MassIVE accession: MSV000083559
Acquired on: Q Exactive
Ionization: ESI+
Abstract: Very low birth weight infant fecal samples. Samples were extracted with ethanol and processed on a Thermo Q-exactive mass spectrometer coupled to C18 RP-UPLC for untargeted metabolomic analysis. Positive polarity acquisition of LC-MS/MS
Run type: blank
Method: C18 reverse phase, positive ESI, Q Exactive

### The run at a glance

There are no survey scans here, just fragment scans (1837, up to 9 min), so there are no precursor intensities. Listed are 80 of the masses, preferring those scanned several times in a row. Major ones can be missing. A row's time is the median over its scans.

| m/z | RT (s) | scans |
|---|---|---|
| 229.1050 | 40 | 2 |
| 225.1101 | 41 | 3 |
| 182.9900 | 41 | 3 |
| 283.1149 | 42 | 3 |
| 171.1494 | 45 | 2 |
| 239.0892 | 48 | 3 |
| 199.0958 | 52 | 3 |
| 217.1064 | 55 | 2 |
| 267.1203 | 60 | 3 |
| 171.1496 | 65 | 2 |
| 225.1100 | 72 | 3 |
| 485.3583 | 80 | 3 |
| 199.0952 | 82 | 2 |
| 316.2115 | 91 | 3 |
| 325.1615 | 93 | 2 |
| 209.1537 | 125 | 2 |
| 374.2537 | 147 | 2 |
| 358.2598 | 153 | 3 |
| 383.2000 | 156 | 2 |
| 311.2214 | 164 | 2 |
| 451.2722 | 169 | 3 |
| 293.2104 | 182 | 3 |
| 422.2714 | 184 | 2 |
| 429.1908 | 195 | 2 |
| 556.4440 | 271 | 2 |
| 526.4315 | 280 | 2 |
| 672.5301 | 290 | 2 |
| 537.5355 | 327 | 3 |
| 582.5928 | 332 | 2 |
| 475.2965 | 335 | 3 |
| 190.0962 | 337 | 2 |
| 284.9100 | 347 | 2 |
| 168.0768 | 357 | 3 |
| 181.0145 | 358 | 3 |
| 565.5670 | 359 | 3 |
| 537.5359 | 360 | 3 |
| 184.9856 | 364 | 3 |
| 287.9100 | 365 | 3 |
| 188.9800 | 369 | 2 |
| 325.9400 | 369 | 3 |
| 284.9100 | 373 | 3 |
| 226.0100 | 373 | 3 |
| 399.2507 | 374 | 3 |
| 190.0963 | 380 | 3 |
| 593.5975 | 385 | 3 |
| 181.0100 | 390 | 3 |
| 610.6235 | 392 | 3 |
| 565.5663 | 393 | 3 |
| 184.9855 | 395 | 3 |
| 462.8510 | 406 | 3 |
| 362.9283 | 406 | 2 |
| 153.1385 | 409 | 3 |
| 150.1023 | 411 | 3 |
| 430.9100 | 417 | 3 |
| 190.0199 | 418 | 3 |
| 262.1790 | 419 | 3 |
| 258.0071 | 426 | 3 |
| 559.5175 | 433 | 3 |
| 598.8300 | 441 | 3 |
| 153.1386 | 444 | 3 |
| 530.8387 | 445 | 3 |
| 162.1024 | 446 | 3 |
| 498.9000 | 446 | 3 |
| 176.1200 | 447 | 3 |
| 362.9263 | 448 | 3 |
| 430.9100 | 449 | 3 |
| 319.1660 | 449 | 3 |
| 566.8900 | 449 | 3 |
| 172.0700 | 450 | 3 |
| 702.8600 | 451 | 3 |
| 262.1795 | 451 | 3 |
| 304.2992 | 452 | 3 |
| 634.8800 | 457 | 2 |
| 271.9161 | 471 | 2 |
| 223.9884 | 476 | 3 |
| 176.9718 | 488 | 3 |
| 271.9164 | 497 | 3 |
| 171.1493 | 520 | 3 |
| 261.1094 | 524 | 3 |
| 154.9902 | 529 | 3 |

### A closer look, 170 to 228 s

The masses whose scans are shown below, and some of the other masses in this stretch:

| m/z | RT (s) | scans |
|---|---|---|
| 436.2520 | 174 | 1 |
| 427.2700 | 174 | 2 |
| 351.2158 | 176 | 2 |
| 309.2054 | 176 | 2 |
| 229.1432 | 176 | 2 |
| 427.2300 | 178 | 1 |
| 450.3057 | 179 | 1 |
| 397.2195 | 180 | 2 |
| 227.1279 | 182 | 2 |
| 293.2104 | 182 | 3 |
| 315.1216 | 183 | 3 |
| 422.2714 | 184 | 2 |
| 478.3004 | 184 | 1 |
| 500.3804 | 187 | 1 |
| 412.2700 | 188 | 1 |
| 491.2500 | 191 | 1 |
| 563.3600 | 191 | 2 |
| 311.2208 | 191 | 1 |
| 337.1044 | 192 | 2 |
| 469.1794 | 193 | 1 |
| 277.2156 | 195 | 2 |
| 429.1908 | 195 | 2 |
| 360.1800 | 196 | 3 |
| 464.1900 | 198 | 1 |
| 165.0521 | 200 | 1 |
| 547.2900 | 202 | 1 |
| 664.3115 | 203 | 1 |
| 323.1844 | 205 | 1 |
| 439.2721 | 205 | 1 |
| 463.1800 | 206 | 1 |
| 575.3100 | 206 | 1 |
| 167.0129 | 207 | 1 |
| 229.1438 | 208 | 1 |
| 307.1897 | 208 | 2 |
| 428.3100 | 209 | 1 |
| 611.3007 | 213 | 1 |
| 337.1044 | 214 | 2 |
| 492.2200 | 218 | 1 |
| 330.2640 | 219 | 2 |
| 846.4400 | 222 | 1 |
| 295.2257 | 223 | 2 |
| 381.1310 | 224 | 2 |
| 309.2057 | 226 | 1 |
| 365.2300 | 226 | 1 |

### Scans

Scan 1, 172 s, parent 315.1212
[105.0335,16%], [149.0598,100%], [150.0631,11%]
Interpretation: [M+H]+ of C18H18O5, probably Diethylene glycol dibenzoate, O=C(OCCOCCOC(=O)c1ccccc1)c1ccccc1.
Peak assignments: 149.0598 C9H9O2+; 105.0335 C7H5O+ benzoyl
Ranked candidates for C18H18O5 [M+H]+: Diethylene glycol dibenzoate, O=C(OCCOCCOC(=O)c1ccccc1)c1ccccc1, p=84%; something else, p=16%

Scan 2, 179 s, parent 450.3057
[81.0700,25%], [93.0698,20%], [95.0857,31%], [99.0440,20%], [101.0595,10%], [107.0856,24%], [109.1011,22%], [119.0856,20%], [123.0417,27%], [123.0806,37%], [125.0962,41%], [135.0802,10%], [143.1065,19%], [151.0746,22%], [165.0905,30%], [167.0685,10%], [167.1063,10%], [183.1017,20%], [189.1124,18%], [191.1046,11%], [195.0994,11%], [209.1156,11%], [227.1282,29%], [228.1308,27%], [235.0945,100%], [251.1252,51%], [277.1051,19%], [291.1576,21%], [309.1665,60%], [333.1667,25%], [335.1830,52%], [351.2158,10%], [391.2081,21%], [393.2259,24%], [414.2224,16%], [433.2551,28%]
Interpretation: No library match. No confident formula. Fragments with one fitting formula: 119.0856 C9H11+, 109.1011 C8H13+, 107.0856 C8H11+, 95.0857 C7H11+, 93.0698 C7H9+, 81.0700 C6H9+.

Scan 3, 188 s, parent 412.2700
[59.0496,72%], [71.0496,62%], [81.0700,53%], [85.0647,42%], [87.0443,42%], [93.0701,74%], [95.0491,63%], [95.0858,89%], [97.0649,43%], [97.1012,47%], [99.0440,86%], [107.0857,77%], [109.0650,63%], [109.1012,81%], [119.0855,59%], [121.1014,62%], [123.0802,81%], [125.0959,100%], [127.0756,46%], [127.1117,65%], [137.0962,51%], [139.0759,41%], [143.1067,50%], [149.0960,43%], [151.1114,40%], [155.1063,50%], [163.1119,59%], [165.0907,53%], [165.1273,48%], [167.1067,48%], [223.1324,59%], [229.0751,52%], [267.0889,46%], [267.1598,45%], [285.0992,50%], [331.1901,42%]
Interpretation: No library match. Candidate ion formulas, none certain: C22H38NO6+, score 0.71. If C22H38NO6+: fragment formulas: 331.1901 C20H27O4+, 267.1598 C15H23O4+, 223.1324 C13H19O3+, 167.1067 C10H15O2+, 165.1273 C11H17O+, 165.0907 C10H13O2+, 163.1119 C11H15O+, 155.1063 C9H15O2+, 151.1114 C10H15O+, 149.0960 C10H13O+, 143.1067 C8H15O2+, 139.0759 C8H11O2+, 137.0962 C9H13O+, 127.1117 C8H15O+, 127.0756 C7H11O2+, 125.0959 C8H13O+, 123.0802 C8H11O+, 121.1014 C9H13+, 119.0855 C9H11+, 109.1012 C8H13+, 109.0650 C7H9O+, 107.0857 C8H11+, 99.0440 C5H7O2+, 97.1012 C7H13+, 97.0649 C6H9O+, 95.0858 C7H11+, 95.0491 C6H7O+, 93.0701 C7H9+, 87.0443 C4H7O2+, 85.0647 C5H9O+, 81.0700 C6H9+, 71.0496 C4H7O+, 59.0496 C3H7O+.

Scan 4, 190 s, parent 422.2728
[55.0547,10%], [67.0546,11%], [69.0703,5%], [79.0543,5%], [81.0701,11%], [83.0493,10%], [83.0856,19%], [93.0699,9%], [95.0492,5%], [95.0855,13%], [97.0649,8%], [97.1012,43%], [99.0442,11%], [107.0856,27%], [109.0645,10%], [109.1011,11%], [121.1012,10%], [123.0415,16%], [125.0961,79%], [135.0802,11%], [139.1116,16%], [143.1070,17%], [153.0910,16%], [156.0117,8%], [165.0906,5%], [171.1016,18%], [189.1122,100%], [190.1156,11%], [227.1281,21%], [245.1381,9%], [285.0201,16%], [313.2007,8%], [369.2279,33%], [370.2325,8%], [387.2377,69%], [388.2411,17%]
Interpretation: C20H40NO8+; most likely C20H36O8 as [M+NH4]+. No structure assigned. This scan alone may not settle the call.
Peak assignments: 387.2377 C20H35O7+ (loss of H2O + NH3); 369.2279 C20H33O6+ (loss of 2 H2O + NH3); 313.2007 C17H29O5+; 245.1381 C12H21O5+; 227.1281 C12H19O4+; 189.1122 C9H17O4+; 171.1016 C9H15O3+; 165.0906 C10H13O2+; 153.0910 C9H13O2+; 143.1070 C8H15O2+; 139.1116 C9H15O+; 135.0802 C9H11O+; 125.0961 C8H13O+; 121.1012 C9H13+; 109.1011 C8H13+; 109.0645 C7H9O+; 107.0856 C8H11+; 99.0442 C5H7O2+; 97.1012 C7H13+; 97.0649 C6H9O+; 95.0855 C7H11+; 95.0492 C6H7O+; 93.0699 C7H9+; 83.0856 C6H11+; 83.0493 C5H7O+; 81.0701 C6H9+; 79.0543 C6H7+; 69.0703 C5H9+; 67.0546 C5H7+; 55.0547 C4H7+

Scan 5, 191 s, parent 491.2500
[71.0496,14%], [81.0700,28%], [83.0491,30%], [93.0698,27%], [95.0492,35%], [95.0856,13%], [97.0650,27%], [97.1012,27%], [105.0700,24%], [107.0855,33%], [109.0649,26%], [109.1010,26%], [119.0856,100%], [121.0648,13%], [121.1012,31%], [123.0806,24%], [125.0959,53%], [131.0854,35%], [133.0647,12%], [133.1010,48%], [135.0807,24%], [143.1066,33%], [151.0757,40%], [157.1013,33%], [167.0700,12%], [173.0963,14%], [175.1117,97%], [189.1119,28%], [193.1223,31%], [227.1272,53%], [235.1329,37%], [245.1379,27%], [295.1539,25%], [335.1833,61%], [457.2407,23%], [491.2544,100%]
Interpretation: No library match. Candidate ion formulas, none certain: C23H39O11+, score 0.42. Fragments with one fitting formula: 157.1013 C12H13+, 133.1010 C10H13+, 131.0854 C10H11+, 121.1012 C9H13+, 119.0856 C9H11+, 109.1010 C8H13+, 107.0855 C8H11+, 105.0700 C8H9+, 97.1012 C7H13+, 95.0856 C7H11+, 93.0698 C7H9+, 81.0700 C6H9+, 71.0496 C4H7O+.

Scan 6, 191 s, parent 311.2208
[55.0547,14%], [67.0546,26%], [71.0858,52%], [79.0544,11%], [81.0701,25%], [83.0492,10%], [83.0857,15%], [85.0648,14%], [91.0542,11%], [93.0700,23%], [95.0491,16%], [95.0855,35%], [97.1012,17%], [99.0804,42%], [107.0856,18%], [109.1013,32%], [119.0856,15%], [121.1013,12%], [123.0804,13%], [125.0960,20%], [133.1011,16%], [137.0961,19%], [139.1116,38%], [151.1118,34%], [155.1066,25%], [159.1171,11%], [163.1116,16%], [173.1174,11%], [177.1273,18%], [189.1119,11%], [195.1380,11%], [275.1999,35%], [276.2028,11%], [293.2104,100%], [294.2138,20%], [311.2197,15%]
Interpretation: Level 3: related to FA 18:3;O, with +O (+15.9949 Da). So [M+H]+ of C18H30O4. Probably an extra oxygen (hydroxylated or oxidized form); the site is not known. Treat the relationship as a lead only.
Peak assignments: 311.2197 C18H31O4+ (precursor); 293.2104 C18H29O3+ (loss of H2O); 195.1380 C12H19O2+; 177.1273 C12H17O+; 163.1116 C11H15O+; 159.1171 C12H15+; 151.1118 C10H15O+; 139.1116 C9H15O+; 137.0961 C9H13O+; 133.1011 C10H13+; 125.0960 C8H13O+; 123.0804 C8H11O+; 121.1013 C9H13+; 119.0856 C9H11+; 109.1013 C8H13+; 107.0856 C8H11+; 99.0804 C6H11O+; 97.1012 C7H13+; 95.0855 C7H11+; 95.0491 C6H7O+; 93.0700 C7H9+; 91.0542 C7H7+; 85.0648 C5H9O+; 83.0857 C6H11+; 83.0492 C5H7O+; 81.0701 C6H9+; 79.0544 C6H7+; 71.0858 C5H11+; 67.0546 C5H7+; 55.0547 C4H7+

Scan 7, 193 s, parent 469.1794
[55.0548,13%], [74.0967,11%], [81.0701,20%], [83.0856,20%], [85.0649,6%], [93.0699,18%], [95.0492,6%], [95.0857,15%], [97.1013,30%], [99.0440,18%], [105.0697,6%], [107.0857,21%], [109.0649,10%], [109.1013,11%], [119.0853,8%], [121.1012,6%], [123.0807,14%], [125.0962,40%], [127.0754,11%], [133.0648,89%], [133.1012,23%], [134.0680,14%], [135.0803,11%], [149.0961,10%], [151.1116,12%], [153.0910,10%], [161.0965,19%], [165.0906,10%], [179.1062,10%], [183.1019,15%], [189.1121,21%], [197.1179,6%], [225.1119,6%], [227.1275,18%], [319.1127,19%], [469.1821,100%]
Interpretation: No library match. Candidate ion formulas, none certain: C25H29N2O5S+, score 0.24; C21H29N2O10+, score 0.11. Fragments with one fitting formula: 133.1012 C10H13+, 121.1012 C9H13+, 119.0853 C9H11+, 109.1013 C8H13+, 107.0857 C8H11+, 105.0697 C8H9+, 97.1013 C7H13+, 95.0857 C7H11+, 93.0699 C7H9+, 83.0856 C6H11+, 81.0701 C6H9+, 74.0967 C4H12N+, 55.0548 C4H7+.

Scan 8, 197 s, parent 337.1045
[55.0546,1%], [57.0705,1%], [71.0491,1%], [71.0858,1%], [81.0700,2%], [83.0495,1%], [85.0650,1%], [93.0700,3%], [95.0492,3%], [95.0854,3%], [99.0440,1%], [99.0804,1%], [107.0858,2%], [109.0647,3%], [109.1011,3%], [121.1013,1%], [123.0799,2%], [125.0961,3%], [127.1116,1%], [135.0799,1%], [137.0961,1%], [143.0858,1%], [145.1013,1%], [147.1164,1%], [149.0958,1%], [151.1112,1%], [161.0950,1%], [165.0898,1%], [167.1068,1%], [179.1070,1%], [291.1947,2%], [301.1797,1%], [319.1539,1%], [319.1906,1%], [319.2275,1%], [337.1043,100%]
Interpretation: Best ion formula, uncertain: C18H18NaO5+.
Peak assignments: 337.1043 C18H18NaO5+ (precursor); 179.1070 C11H15O2+; 167.1068 C10H15O2+; 161.0950 C11H13O+; 151.1112 C10H15O+; 149.0958 C10H13O+; 147.1164 C11H15+; 145.1013 C11H13+; 143.0858 C11H11+; 137.0961 C9H13O+; 135.0799 C9H11O+; 125.0961 C8H13O+; 123.0799 C8H11O+; 121.1013 C9H13+; 109.1011 C8H13+; 109.0647 C7H9O+; 107.0858 C8H11+; 99.0804 C6H11O+; 99.0440 C5H7O2+; 95.0854 C7H11+; 95.0492 C6H7O+; 93.0700 C7H9+; 85.0650 C5H9O+; 83.0495 C5H7O+; 81.0700 C6H9+; 71.0858 C5H11+; 71.0491 C4H7O+; 57.0705 C4H9+; 55.0546 C4H7+

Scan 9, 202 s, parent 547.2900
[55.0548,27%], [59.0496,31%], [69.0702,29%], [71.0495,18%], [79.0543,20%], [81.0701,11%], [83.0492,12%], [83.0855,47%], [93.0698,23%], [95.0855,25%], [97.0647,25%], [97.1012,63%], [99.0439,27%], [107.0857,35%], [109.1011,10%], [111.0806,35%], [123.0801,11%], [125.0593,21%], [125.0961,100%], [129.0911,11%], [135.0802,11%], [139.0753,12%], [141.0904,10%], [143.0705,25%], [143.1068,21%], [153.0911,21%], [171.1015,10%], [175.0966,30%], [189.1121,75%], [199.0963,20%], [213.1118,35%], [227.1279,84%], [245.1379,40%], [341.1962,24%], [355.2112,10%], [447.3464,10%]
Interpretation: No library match. Candidate ion formulas, none certain: C30H43O9+, score 0.32. Fragments with one fitting formula: 109.1011 C8H13+, 107.0857 C8H11+, 97.1012 C7H13+, 95.0855 C7H11+, 93.0698 C7H9+, 83.0855 C6H11+, 81.0701 C6H9+, 79.0543 C6H7+, 69.0702 C5H9+, 59.0496 C3H7O+, 55.0548 C4H7+.

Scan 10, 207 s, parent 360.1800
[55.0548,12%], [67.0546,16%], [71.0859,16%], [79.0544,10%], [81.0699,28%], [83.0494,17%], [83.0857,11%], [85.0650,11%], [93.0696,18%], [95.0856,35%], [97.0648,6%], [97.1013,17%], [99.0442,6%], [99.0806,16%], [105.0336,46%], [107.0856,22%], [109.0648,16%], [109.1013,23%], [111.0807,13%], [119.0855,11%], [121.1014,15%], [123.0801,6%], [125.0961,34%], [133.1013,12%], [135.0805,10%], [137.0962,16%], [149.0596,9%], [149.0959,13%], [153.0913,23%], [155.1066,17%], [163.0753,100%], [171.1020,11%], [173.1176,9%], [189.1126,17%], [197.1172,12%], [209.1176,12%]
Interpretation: Best ion formula, uncertain: C20H26NO5+.
Peak assignments: 209.1176 C12H17O3+; 197.1172 C11H17O3+; 189.1126 C9H17O4+; 173.1176 C9H17O3+; 171.1020 C9H15O3+; 163.0753 C10H11O2+; 155.1066 C9H15O2+; 153.0913 C9H13O2+; 149.0959 C10H13O+; 149.0596 C9H9O2+; 137.0962 C9H13O+; 135.0805 C9H11O+; 133.1013 C10H13+; 125.0961 C8H13O+; 123.0801 C8H11O+; 121.1014 C9H13+; 119.0855 C9H11+; 111.0807 C7H11O+; 109.1013 C8H13+; 109.0648 C7H9O+; 107.0856 C8H11+; 105.0336 C7H5O+; 99.0806 C6H11O+; 99.0442 C5H7O2+; 97.1013 C7H13+; 97.0648 C6H9O+; 95.0856 C7H11+; 93.0696 C7H9+; 85.0650 C5H9O+; 83.0857 C6H11+; 83.0494 C5H7O+; 81.0699 C6H9+; 79.0544 C6H7+; 71.0859 C5H11+; 67.0546 C5H7+; 55.0548 C4H7+

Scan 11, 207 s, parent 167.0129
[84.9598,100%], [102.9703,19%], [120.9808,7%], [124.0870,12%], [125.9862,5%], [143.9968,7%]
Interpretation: Reads as inorganic or metal-containing ion.

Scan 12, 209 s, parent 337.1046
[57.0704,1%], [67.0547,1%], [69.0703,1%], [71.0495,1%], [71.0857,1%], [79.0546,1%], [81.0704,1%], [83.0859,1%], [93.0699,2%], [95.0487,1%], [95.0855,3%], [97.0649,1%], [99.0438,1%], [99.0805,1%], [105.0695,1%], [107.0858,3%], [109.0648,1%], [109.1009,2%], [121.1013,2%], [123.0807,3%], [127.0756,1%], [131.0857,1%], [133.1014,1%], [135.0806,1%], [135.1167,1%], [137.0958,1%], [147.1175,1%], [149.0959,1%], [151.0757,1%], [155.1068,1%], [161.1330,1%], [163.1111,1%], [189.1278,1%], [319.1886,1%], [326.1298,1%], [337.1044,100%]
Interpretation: Best ion formula, uncertain: C18H18NaO5+.
Peak assignments: 337.1044 C18H18NaO5+ (precursor); 163.1111 C11H15O+; 151.0757 C9H11O2+; 149.0959 C10H13O+; 147.1175 C11H15+; 137.0958 C9H13O+; 135.1167 C10H15+; 135.0806 C9H11O+; 133.1014 C10H13+; 131.0857 C10H11+; 127.0756 C7H11O2+; 123.0807 C8H11O+; 121.1013 C9H13+; 109.1009 C8H13+; 109.0648 C7H9O+; 107.0858 C8H11+; 105.0695 C8H9+; 99.0805 C6H11O+; 99.0438 C5H7O2+; 97.0649 C6H9O+; 95.0855 C7H11+; 95.0487 C6H7O+; 93.0699 C7H9+; 83.0859 C6H11+; 81.0704 C6H9+; 79.0546 C6H7+; 71.0857 C5H11+; 71.0495 C4H7O+; 69.0703 C5H9+; 67.0547 C5H7+; 57.0704 C4H9+

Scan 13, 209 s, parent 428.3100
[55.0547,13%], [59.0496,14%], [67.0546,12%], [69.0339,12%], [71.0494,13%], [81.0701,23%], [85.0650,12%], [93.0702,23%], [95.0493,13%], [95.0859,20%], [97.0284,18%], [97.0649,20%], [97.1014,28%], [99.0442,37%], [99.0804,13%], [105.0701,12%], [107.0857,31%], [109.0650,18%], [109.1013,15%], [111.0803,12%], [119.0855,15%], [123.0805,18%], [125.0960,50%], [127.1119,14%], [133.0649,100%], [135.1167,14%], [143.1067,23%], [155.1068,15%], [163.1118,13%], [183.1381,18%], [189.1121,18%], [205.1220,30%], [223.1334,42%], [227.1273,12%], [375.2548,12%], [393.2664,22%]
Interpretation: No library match. Candidate ion formulas, none certain: C22H42N3O5+, score 0.10. Fragments with one fitting formula: 135.1167 C10H15+, 119.0855 C9H11+, 109.1013 C8H13+, 107.0857 C8H11+, 105.0701 C8H9+, 97.1014 C7H13+, 95.0859 C7H11+, 93.0702 C7H9+, 81.0701 C6H9+, 69.0339 C4H5O+, 67.0546 C5H7+, 59.0496 C3H7O+, 55.0547 C4H7+.

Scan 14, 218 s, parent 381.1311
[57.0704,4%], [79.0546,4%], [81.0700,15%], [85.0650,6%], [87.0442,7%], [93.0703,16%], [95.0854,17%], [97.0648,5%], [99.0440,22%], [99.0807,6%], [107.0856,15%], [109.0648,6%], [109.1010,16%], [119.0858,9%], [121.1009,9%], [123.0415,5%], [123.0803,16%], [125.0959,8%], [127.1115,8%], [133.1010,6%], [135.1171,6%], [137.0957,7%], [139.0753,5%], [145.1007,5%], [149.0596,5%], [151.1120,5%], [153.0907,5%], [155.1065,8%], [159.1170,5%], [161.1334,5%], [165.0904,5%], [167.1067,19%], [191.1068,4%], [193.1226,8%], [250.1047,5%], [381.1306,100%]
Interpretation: Best ion formula, uncertain: C20H22NaO6+.
Peak assignments: 381.1306 C20H22NaO6+ (precursor); 193.1226 C12H17O2+; 191.1068 C12H15O2+; 167.1067 C10H15O2+; 165.0904 C10H13O2+; 161.1334 C12H17+; 159.1170 C12H15+; 155.1065 C9H15O2+; 153.0907 C9H13O2+; 151.1120 C10H15O+; 149.0596 C9H9O2+; 145.1007 C11H13+; 139.0753 C8H11O2+; 137.0957 C9H13O+; 135.1171 C10H15+; 133.1010 C10H13+; 127.1115 C8H15O+; 125.0959 C8H13O+; 123.0803 C8H11O+; 123.0415 C5H8NaO2+; 121.1009 C9H13+; 119.0858 C9H11+; 109.1010 C8H13+; 109.0648 C7H9O+; 107.0856 C8H11+; 99.0807 C6H11O+; 99.0440 C5H7O2+; 97.0648 C6H9O+; 95.0854 C7H11+; 93.0703 C7H9+; 87.0442 C4H7O2+; 85.0650 C5H9O+; 81.0700 C6H9+; 79.0546 C6H7+; 57.0704 C4H9+

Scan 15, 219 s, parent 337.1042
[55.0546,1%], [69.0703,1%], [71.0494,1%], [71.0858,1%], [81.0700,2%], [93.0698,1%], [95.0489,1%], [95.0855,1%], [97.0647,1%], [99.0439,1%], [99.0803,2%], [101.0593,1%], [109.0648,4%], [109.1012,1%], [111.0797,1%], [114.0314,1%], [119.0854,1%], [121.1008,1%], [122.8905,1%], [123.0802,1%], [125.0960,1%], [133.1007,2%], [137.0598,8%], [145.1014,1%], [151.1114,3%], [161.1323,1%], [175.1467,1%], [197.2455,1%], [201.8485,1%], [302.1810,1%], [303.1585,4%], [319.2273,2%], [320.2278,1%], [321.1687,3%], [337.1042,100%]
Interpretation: Best ion formula, uncertain: C18H18NaO5+.
Peak assignments: 337.1042 C18H18NaO5+ (precursor); 151.1114 C10H15O+; 145.1014 C11H13+; 137.0598 C8H9O2+; 133.1007 C10H13+; 125.0960 C8H13O+; 123.0802 C8H11O+; 121.1008 C9H13+; 119.0854 C9H11+; 111.0797 C7H11O+; 109.1012 C8H13+; 109.0648 C7H9O+; 101.0593 C5H9O2+; 99.0803 C6H11O+; 99.0439 C5H7O2+; 97.0647 C6H9O+; 95.0855 C7H11+; 95.0489 C6H7O+; 93.0698 C7H9+; 81.0700 C6H9+; 71.0858 C5H11+; 71.0494 C4H7O+; 69.0703 C5H9+; 55.0546 C4H7+
Ranked candidates for C18H18O5 [M+Na]+: 2,2',4'-trihydroxy-6'-methoxy-3',5'-dimethylchalcone, COc1c(C)c(O)c(C)c(O)c1C(=O)C=Cc1ccccc1O, p=8%; 4,2',4'-trihydroxy-6'-methoxy-3',5'-dimethylchalcone, COc1c(C)c(O)c(C)c(O)c1C(=O)C=Cc1ccc(O)cc1, p=5%; COc1cc(OC)c(C(=O)C=Cc2ccc(O)cc2)c(O)c1C, p=4%; something else, p=83%

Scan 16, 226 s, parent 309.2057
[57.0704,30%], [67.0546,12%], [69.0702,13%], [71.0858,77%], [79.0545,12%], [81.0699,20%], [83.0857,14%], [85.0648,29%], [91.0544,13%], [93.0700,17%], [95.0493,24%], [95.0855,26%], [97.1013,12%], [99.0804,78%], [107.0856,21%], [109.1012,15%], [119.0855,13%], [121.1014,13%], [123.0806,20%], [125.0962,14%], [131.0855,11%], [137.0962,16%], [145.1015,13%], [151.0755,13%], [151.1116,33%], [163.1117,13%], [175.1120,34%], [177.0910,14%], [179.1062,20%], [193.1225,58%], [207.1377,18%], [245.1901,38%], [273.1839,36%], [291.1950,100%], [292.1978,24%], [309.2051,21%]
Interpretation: Tentatively the lipid FA 18:4;O2 (C18H28O4, [M+H]+).
Peak assignments: 309.2051 C18H29O4+ (precursor); 291.1950 C18H27O3+ (loss of H2O); 273.1839 C18H25O2+ (loss of 2 H2O); 245.1901 C17H25O+ (loss of CH2O2 + H2O); 207.1377 C13H19O2+; 193.1225 C12H17O2+; 179.1062 C11H15O2+; 177.0910 C11H13O2+; 175.1120 C12H15O+; 163.1117 C11H15O+; 151.1116 C10H15O+; 151.0755 C9H11O2+; 145.1015 C11H13+; 137.0962 C9H13O+; 131.0855 C10H11+; 125.0962 C8H13O+; 123.0806 C8H11O+; 121.1014 C9H13+; 119.0855 C9H11+; 109.1012 C8H13+; 107.0856 C8H11+; 99.0804 C6H11O+; 97.1013 C7H13+; 95.0855 C7H11+; 95.0493 C6H7O+; 93.0700 C7H9+; 91.0544 C7H7+; 85.0648 C5H9O+; 83.0857 C6H11+; 81.0699 C6H9+; 79.0545 C6H7+; 71.0858 C5H11+; 69.0702 C5H9+; 67.0546 C5H7+; 57.0704 C4H9+

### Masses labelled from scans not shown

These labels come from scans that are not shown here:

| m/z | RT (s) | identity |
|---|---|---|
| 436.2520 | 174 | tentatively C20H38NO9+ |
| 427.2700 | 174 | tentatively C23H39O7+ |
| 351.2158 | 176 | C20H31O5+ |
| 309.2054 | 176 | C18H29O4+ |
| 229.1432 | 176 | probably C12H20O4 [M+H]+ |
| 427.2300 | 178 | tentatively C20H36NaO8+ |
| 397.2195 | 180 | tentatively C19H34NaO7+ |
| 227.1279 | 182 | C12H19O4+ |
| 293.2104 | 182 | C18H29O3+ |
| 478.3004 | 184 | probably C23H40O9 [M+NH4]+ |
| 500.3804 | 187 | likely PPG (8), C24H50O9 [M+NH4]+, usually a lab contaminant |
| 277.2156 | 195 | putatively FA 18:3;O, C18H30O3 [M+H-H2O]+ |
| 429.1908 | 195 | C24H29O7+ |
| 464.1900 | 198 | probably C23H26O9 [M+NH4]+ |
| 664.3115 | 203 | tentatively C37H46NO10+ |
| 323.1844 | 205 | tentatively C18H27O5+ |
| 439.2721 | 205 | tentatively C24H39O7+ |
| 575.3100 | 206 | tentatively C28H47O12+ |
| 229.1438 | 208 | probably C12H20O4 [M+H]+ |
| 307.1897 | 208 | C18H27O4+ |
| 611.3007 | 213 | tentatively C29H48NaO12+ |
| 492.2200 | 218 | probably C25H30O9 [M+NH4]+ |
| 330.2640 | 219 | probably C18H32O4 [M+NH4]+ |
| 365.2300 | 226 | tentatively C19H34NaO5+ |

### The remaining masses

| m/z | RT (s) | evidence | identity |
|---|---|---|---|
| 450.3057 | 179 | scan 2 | unassigned |
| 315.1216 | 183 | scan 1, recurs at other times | likely Diethylene glycol dibenzoate, C18H18O5 [M+H]+, usually a lab contaminant (perhaps background, or a peak's tail) |
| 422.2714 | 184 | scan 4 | probably C20H36O8 [M+NH4]+ |
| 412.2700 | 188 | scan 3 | unassigned |
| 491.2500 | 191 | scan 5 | unassigned |
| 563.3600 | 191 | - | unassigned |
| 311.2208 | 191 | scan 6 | probably C18H30O4 [M+H]+ |
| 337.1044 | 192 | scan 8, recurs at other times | tentatively C18H18NaO5+ (perhaps background, or a peak's tail) |
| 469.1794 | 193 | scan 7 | unassigned |
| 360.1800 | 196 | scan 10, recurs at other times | tentatively C20H26NO5+ (perhaps background, or a peak's tail) |
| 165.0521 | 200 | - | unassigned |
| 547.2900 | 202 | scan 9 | unassigned |
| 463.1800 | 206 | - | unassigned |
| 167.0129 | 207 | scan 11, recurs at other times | probably an inorganic or metal-containing ion (perhaps background, or a peak's tail) |
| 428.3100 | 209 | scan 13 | unassigned |
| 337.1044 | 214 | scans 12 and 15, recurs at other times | tentatively C18H18NaO5+ (perhaps background, or a peak's tail) |
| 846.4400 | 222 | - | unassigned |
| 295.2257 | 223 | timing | probably [M+H-H2O]+ of the molecule that gives 330.2640 (C18H32O4) |
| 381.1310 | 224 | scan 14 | tentatively C20H22NaO6+ |
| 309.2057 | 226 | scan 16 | tentatively FA 18:4;O2, C18H28O4 [M+H]+ |

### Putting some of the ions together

- At 219 s, 2 masses probably come from one molecule, C18H32O4: 330.2640 [M+NH4]+ and 295.2257 [M+H-H2O]+.